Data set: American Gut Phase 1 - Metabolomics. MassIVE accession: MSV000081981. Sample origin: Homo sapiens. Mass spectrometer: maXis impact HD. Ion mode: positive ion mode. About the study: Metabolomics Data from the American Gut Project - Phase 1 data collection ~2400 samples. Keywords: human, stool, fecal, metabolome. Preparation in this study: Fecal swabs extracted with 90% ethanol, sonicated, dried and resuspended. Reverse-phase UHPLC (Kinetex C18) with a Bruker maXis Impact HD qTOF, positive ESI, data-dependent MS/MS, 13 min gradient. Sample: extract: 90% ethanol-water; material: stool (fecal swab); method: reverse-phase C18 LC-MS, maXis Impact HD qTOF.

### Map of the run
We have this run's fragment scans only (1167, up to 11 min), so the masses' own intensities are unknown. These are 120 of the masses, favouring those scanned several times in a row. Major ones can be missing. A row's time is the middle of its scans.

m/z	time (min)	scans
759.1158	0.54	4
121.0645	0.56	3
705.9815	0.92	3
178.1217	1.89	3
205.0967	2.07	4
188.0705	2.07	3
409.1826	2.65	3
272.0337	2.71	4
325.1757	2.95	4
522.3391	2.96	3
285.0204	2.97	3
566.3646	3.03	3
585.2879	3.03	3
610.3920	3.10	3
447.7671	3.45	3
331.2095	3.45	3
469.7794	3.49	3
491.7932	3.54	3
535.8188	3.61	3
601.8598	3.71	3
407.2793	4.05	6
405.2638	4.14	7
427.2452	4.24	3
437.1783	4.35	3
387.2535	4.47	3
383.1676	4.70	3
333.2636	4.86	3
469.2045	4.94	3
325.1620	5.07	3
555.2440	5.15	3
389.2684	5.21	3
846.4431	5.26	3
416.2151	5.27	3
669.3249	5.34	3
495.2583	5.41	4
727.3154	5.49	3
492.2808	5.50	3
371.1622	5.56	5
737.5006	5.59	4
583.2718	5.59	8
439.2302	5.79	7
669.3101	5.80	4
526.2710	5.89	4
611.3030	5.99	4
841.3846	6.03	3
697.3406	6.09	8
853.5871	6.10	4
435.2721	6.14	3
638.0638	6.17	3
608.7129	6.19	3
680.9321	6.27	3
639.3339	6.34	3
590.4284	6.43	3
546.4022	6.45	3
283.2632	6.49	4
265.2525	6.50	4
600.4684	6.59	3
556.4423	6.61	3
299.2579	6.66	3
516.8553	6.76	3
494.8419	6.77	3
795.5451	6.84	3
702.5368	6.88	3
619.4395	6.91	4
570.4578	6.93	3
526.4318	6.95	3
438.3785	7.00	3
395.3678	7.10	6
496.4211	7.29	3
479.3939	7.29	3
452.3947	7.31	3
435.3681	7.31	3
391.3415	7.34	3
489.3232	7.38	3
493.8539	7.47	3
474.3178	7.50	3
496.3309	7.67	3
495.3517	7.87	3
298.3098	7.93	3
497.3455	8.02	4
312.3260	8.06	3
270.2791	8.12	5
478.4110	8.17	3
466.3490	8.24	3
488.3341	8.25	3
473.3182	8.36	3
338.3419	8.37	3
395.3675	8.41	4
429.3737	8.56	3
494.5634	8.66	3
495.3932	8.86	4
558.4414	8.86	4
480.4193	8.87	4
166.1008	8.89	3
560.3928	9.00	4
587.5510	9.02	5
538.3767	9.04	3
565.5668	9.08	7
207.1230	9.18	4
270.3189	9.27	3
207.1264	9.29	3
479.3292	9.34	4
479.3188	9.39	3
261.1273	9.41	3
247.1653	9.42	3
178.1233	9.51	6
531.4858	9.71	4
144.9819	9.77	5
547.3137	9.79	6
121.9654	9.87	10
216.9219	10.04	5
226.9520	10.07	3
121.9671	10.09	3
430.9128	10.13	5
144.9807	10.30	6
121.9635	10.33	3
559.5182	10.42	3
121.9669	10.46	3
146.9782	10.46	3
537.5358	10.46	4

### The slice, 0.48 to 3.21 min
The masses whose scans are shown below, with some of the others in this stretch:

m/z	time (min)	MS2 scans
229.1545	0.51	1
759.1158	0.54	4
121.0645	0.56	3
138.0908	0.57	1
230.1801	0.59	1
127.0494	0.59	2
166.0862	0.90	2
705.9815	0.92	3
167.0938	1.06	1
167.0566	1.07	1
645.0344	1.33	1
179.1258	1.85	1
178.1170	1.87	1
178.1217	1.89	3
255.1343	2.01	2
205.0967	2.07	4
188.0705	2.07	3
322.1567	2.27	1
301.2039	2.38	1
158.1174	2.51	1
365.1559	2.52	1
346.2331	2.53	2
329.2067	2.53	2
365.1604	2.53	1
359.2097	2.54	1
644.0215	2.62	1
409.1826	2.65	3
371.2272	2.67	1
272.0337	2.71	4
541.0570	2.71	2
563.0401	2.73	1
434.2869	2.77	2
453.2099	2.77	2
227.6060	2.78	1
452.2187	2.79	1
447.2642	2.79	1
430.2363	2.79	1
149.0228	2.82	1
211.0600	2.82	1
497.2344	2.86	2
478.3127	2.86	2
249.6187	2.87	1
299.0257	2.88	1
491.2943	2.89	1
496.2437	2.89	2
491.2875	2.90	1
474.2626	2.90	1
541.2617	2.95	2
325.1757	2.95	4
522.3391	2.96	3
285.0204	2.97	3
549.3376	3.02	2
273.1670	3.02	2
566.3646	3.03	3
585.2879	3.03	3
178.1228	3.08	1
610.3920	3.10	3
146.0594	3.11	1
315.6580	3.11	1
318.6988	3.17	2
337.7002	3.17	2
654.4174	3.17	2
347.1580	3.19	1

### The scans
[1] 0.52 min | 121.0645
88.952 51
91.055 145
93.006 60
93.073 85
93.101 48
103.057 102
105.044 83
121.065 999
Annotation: The ion is C8H9O+. A better scan would help confirm this.

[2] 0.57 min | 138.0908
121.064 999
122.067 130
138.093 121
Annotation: The ion is C8H12NO+. A better scan would help confirm this.
Assigned peaks:
121.064 C8H9O+ (NH3 lost)

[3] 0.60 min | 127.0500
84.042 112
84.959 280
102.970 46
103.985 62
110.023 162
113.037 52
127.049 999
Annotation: The ion is C5H7N2O2+. A better scan would help confirm this.

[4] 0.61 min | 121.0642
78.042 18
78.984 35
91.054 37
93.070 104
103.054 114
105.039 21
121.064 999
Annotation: The ion is C8H9O+.
Assigned peaks:
91.054 C7H7+ (CH2O lost)
93.070 C7H9+ (CO lost)
103.054 C8H7+ (H2O lost)
121.064 precursor

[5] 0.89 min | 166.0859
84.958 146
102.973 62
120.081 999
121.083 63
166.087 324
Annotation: [M+H]+ of C9H11NO2, probably Phenylalanine, NC(Cc1ccccc1)C(=O)O. Class: Carboxylic acids and derivatives. A better scan would help confirm this.
Assigned peaks:
120.081 C8H10N+ phenylalanine immonium
166.087 precursor
Structure candidates for C9H11NO2 [M+H]+, most likely first:
Phenylalanine, NC(Cc1ccccc1)C(=O)O: 0.89
none of these: 0.11

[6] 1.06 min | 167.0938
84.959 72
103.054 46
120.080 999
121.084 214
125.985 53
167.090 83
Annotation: Ion formula probably C6H16NO2S+. The selected precursor is its M+1 isotope peak.

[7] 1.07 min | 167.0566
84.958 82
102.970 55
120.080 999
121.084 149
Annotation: Ion formula probably C6H7N4O2+. This spectrum alone may not be enough to confirm it. Some main peaks are unassigned, so the spectrum may be mixed.

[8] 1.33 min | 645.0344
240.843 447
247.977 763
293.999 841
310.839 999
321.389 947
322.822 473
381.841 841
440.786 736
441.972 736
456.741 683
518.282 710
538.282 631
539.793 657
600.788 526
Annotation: Likely inorganic or metal-containing ion.

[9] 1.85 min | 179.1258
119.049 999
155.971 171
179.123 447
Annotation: The ion is C11H16NO+. The selected precursor is its M+1 isotope peak.

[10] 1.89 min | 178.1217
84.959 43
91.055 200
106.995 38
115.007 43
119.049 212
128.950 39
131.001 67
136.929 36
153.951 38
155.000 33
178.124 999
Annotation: Ion formula probably C11H16NO+.
Assigned peaks:
91.055 C7H7+ (C4H9NO lost)
119.049 C8H7O+ (C3H9N lost)
178.124 precursor

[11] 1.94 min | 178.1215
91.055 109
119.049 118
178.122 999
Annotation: The ion is C11H16NO+.
Assigned peaks:
119.049 C8H7O+ (C3H9N lost)
178.122 precursor
Structure candidates for C11H16NO [M]+, most likely first:
trimethyl(phenacyl)azanium, C[N+](C)(C)CC(=O)c1ccccc1: 0.18
(2-formylphenyl)methyl-trimethylazanium, C[N+](C)(C)Cc1ccccc1C=O: 0.05
[(E)-2-(4-hydroxyphenyl)ethenyl]-trimethylazanium, C[N+](C)(C)C=Cc1ccc(O)cc1: 0.05
none of these: 0.72

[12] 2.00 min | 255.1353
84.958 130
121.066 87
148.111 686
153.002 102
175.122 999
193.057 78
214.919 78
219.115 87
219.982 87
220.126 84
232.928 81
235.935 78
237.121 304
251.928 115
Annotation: [M+H]+ of C12H18N2O4; a weak lead is pyrraline, NC(CCCCn1c(C=O)ccc1CO)C(=O)O or something close to it. A better scan would help confirm this.
Assigned peaks:
148.111 C10H14N+ (C2H5NO4 lost)
175.122 C11H15N2+ (CH4O4 lost)
Structure candidates for C12H18N2O4 [M+H]+, most likely first:
pyrraline, NC(CCCCn1c(C=O)ccc1CO)C(=O)O: 0.36
none of these: 0.64

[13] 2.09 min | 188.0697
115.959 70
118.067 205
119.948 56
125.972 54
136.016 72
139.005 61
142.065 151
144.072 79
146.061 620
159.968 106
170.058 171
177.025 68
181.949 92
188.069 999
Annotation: Ion formula probably C11H10NO2+.

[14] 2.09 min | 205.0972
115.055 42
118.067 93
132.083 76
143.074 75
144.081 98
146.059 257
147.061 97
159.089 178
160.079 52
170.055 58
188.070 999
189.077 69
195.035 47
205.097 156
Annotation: Tryptophan, C11H12N2O2, [M+H]+, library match (level 2). SMILES NC(Cc1c[nH]c2ccccc12)C(=O)O The spectrum does not separate it from O=C(O)CNCc1c[nH]c2ccccc12. Class: Organoheterocyclic compounds > Indoles and derivatives.
Assigned peaks:
115.055 C9H7+ (C2H6N2O2 lost)
144.081 C10H10N+ (CH3NO2 lost)
188.070 C11H10NO2+ (NH3 lost)
205.097 precursor

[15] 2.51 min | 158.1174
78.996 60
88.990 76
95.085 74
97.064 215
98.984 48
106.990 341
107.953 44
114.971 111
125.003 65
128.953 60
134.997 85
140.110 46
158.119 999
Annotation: The ion is C8H16NO2+.

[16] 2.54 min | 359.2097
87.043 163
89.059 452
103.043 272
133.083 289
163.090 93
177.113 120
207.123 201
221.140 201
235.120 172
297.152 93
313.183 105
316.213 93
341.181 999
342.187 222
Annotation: Likely magnesium adduct ion: MgC17H35O4S+.

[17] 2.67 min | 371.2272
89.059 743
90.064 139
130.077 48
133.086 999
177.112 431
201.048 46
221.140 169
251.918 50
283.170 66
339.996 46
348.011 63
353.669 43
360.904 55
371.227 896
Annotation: The ion is C16H35O9+. A better scan would help confirm this.
Assigned peaks:
89.059 C4H9O2+
133.086 C6H13O3+
177.112 C8H17O4+ (C8H18O5 lost)
371.227 precursor

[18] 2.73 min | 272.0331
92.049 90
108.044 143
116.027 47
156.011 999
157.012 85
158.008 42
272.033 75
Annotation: Tentatively sulfamethizole, Cc1nnc(NS(=O)(=O)c2ccc(N)cc2)s1 (C9H10N4O2S2, [M+H]+). The selected precursor is its M+1 isotope peak.

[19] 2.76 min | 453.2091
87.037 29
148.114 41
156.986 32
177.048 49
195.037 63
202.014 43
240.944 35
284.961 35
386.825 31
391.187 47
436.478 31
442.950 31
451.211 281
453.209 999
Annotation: Ion formula probably C24H31F2O6+. A better scan would help confirm this.

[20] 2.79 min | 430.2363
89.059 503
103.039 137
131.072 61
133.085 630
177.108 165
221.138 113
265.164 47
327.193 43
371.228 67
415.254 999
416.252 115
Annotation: Low-mass fragments fit 103.039 C4H7O3+, 89.059 C4H9O2+. Possible markers: 89.059 (polyethylene glycol unit). No formula scored well. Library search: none.

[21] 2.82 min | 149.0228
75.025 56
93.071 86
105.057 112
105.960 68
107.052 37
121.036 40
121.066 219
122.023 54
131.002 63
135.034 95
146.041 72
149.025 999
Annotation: No formula scored well. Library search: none.

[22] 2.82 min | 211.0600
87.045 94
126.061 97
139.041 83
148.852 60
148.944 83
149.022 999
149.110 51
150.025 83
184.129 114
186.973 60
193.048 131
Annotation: Ion C10H11O5+, likely [M+H]+ of C10H10O5; structure open. This spectrum alone may not be enough to confirm it.
Assigned peaks:
87.045 C4H7O2+ (C6H4O3 lost)
149.022 C8H5O3+ (C2H6O2 lost)
Structure candidates for C10H10O5 [M+H]+, most likely first:
O=C(O)c1ccccc1C(=O)OCCO: 0.13
4-[(2-hydroxyethoxy)carbonyl]benzoic acid, O=C(O)c1ccc(C(=O)OCCO)cc1: 0.08
none of these: 0.79

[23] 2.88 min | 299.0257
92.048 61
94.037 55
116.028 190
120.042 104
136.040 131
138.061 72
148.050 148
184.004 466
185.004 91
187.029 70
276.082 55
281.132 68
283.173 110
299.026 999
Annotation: Ion formula probably C10H11N4O3S2+.
Assigned peaks:
120.042 C5H4N4+•
136.040 C7H6NO2+ (C3H5N3OS2 lost)
148.050 C7H6N3O+ (C3H5NO2S2 lost)
184.004 C5H4N4O2S+•
187.029 C5H7N4O2S+ (C5H4OS lost)
299.026 precursor
Structure candidates for C10H10N4O3S2 [M+H]+, most likely first:
Cc1nnc(NS(=O)(=O)c2ccc(NC=O)cc2)s1 (in silico): 0.11
none of these: 0.89

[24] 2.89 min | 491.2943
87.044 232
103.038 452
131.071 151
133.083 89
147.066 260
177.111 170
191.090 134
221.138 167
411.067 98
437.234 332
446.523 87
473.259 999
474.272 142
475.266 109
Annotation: Low-mass fragments fit 131.071 C6H11O3+, 87.044 C4H7O2+. No formula scored well. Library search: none.

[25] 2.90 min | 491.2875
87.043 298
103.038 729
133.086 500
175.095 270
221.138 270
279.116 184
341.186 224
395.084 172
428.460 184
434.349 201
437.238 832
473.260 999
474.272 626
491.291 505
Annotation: Low-mass fragments fit 133.086 C6H13O3+, 103.038 C4H7O3+. Possible markers: 133.086 (polyethylene glycol unit). No formula scored well. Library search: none.

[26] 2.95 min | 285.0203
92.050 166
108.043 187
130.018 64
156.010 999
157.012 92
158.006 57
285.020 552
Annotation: [M+H]+ of C10H9ClN4O2S, probably Sulfachloropyridazine, Nc1ccc(S(=O)(=O)Nc2ccc(Cl)nn2)cc1. Class: Benzene and substituted derivatives.
Assigned peaks:
92.050 C6H6N+ from *c1ccc(N)cc1
156.010 C6H6NO2S+ from *S(=O)(=O)c1ccc(N)cc1
285.020 precursor
Structure candidates for C10H9ClN4O2S [M+H]+, most likely first:
Sulfachloropyridazine, Nc1ccc(S(=O)(=O)Nc2ccc(Cl)nn2)cc1: 0.88
Sulfaclozine, Nc1ccc(S(=O)(=O)Nc2cncc(Cl)n2)cc1: 0.04
none of these: 0.08

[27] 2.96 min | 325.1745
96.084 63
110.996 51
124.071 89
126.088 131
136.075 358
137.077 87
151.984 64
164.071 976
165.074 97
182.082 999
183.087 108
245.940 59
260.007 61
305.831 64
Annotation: Ion formula probably C16H25N2O5+. Another ion of the same compound would help confirm this.
Assigned peaks:
136.075 C8H10NO+ (C8H15NO4 lost)
164.071 C9H10NO2+ (C7H15NO3 lost)
182.082 C9H12NO3+ (C7H13NO2 lost)

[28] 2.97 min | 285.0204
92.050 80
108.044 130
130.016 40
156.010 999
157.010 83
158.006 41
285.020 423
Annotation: The ion is C10H10ClN4O2S+. Class: Benzene and substituted derivatives.
Assigned peaks:
92.050 C6H6N+ (C4H4ClN3O2S lost)
108.044 C6H6NO+ (C4H4ClN3OS lost)
130.016 C4H5ClN3+ (C6H5NO2S lost)
156.010 C6H6NO2S+ (C4H4ClN3 lost)
285.020 precursor

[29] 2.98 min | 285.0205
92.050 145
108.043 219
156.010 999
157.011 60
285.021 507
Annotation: [M+H]+ of C10H9ClN4O2S: Sulfachloropyridazine, Nc1ccc(S(=O)(=O)Nc2ccc(Cl)nn2)cc1. Class: Benzene and substituted derivatives.
Assigned peaks:
92.050 C6H6N+ from *c1ccc(N)cc1
156.010 C6H6NO2S+ from *S(=O)(=O)c1ccc(N)cc1
285.021 precursor
Structure candidates for C10H9ClN4O2S [M+H]+, most likely first:
Sulfachloropyridazine, Nc1ccc(S(=O)(=O)Nc2ccc(Cl)nn2)cc1: 0.90
Sulfaclozine, Nc1ccc(S(=O)(=O)Nc2cncc(Cl)n2)cc1: 0.04
none of these: 0.06

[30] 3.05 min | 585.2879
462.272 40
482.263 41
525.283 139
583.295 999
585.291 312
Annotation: Ion formula probably C24H50KO13+. A better scan would help confirm this. Some main peaks are unassigned, so the spectrum may be mixed.

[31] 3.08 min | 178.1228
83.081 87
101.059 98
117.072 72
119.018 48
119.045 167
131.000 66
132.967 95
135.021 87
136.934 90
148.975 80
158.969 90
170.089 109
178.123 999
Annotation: The ion is C11H16NO+. A better scan would help confirm this.

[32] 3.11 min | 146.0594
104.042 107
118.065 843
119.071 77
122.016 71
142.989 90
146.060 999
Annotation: Ion formula probably C9H8NO+.
Assigned peaks:
118.065 C8H8N+ (CO lost)
146.060 precursor

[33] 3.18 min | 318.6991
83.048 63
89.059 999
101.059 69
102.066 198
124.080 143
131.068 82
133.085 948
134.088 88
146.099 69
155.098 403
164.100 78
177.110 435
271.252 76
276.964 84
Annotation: Low-mass fragments fit 102.066 C3H8N3O+, 89.059 C4H9O2+. Possible markers: 89.059 (polyethylene glycol unit). No formula scored well. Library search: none.

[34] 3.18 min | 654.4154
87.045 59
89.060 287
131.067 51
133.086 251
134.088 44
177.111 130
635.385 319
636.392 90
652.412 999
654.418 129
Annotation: Low-mass fragments fit 133.086 C6H13O3+, 89.060 C4H9O2+, 87.045 C4H7O2+. Possible markers: 133.086 (polyethylene glycol unit), 89.060 (polyethylene glycol unit). No formula scored well. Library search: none.

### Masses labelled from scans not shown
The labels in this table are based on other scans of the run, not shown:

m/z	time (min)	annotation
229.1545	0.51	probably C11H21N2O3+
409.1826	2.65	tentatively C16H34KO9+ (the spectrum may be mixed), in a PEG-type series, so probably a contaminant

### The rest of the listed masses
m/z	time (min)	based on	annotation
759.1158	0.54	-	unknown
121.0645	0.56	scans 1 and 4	probably C8H9O+
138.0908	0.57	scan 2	probably C8H12NO+
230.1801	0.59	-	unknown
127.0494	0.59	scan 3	probably C5H7N2O2+
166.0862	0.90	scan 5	likely Phenylalanine, C9H11NO2 [M+H]+
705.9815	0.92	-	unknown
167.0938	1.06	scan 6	perhaps an isotope peak of C6H16NO2S+
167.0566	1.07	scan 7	tentatively C6H7N4O2+ (the spectrum may be mixed)
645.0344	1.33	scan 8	probably an inorganic or metal-containing ion
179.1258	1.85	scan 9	perhaps an isotope peak of C11H16NO+
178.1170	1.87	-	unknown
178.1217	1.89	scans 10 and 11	tentatively C11H16NO+
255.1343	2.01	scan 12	tentatively pyrraline or an isomer, C12H18N2O4 [M+H]+
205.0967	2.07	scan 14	putatively Tryptophan or an isomer, C11H12N2O2 [M+H]+
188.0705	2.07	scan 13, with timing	probably [M+H-NH3]+ of the molecule that gives 205.0967 (putatively Tryptophan or an isomer)
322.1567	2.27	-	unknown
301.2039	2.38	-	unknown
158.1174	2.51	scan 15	probably C8H16NO2+
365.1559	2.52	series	likely a PEG-type polymer or detergent, one of a series with steps of C2H4O
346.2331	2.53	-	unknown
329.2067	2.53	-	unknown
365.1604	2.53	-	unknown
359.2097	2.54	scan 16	probably a magnesium adduct ion
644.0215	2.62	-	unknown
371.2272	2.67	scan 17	probably C16H35O9+
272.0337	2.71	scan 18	perhaps an isotope peak of C9H11N4O2S2+
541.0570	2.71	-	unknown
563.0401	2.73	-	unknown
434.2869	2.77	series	likely a PEG-type polymer or detergent, one of a series with steps of C2H4O
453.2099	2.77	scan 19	tentatively C24H31F2O6+, in a PEG-type series, so probably a contaminant
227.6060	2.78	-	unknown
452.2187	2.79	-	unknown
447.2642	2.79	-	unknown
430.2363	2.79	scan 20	unknown
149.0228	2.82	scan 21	unknown
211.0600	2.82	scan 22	probably C10H10O5 [M+H]+
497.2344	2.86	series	likely a PEG-type polymer or detergent, one of a series with steps of C2H4O
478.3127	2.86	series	likely a PEG-type polymer or detergent, one of a series with steps of C2H4O
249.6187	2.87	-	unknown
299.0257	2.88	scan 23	tentatively C10H11N4O3S2+
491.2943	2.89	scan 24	unknown
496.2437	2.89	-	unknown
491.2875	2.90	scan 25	unknown
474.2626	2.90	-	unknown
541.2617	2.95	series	likely a PEG-type polymer or detergent, one of a series with steps of C2H4O
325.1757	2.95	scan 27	tentatively C16H25N2O5+
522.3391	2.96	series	likely a PEG-type polymer or detergent, one of a series with steps of C2H4O
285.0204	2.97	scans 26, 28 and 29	likely Sulfachloropyridazine, C10H9ClN4O2S [M+H]+, often an added standard
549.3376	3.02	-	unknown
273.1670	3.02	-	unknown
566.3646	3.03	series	likely a PEG-type polymer or detergent, one of a series with steps of C2H4O
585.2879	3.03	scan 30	tentatively C24H50KO13+ (the spectrum may be mixed), in a PEG-type series, so probably a contaminant
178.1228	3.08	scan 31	probably C11H16NO+
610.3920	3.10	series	likely a PEG-type polymer or detergent, one of a series with steps of C2H4O
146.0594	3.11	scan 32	tentatively C9H8NO+
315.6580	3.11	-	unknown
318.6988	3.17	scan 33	unknown
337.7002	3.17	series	likely a PEG-type polymer or detergent, one of a series with steps of C2H4O
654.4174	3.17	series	likely a PEG-type polymer or detergent, one of a series with steps of C2H4O
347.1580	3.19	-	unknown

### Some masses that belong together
- At 2.07 min, 2 masses probably come from one molecule, putatively Tryptophan or an isomer (C11H12N2O2): 205.0967 [M+H]+ and 188.0705 [M+H-NH3]+.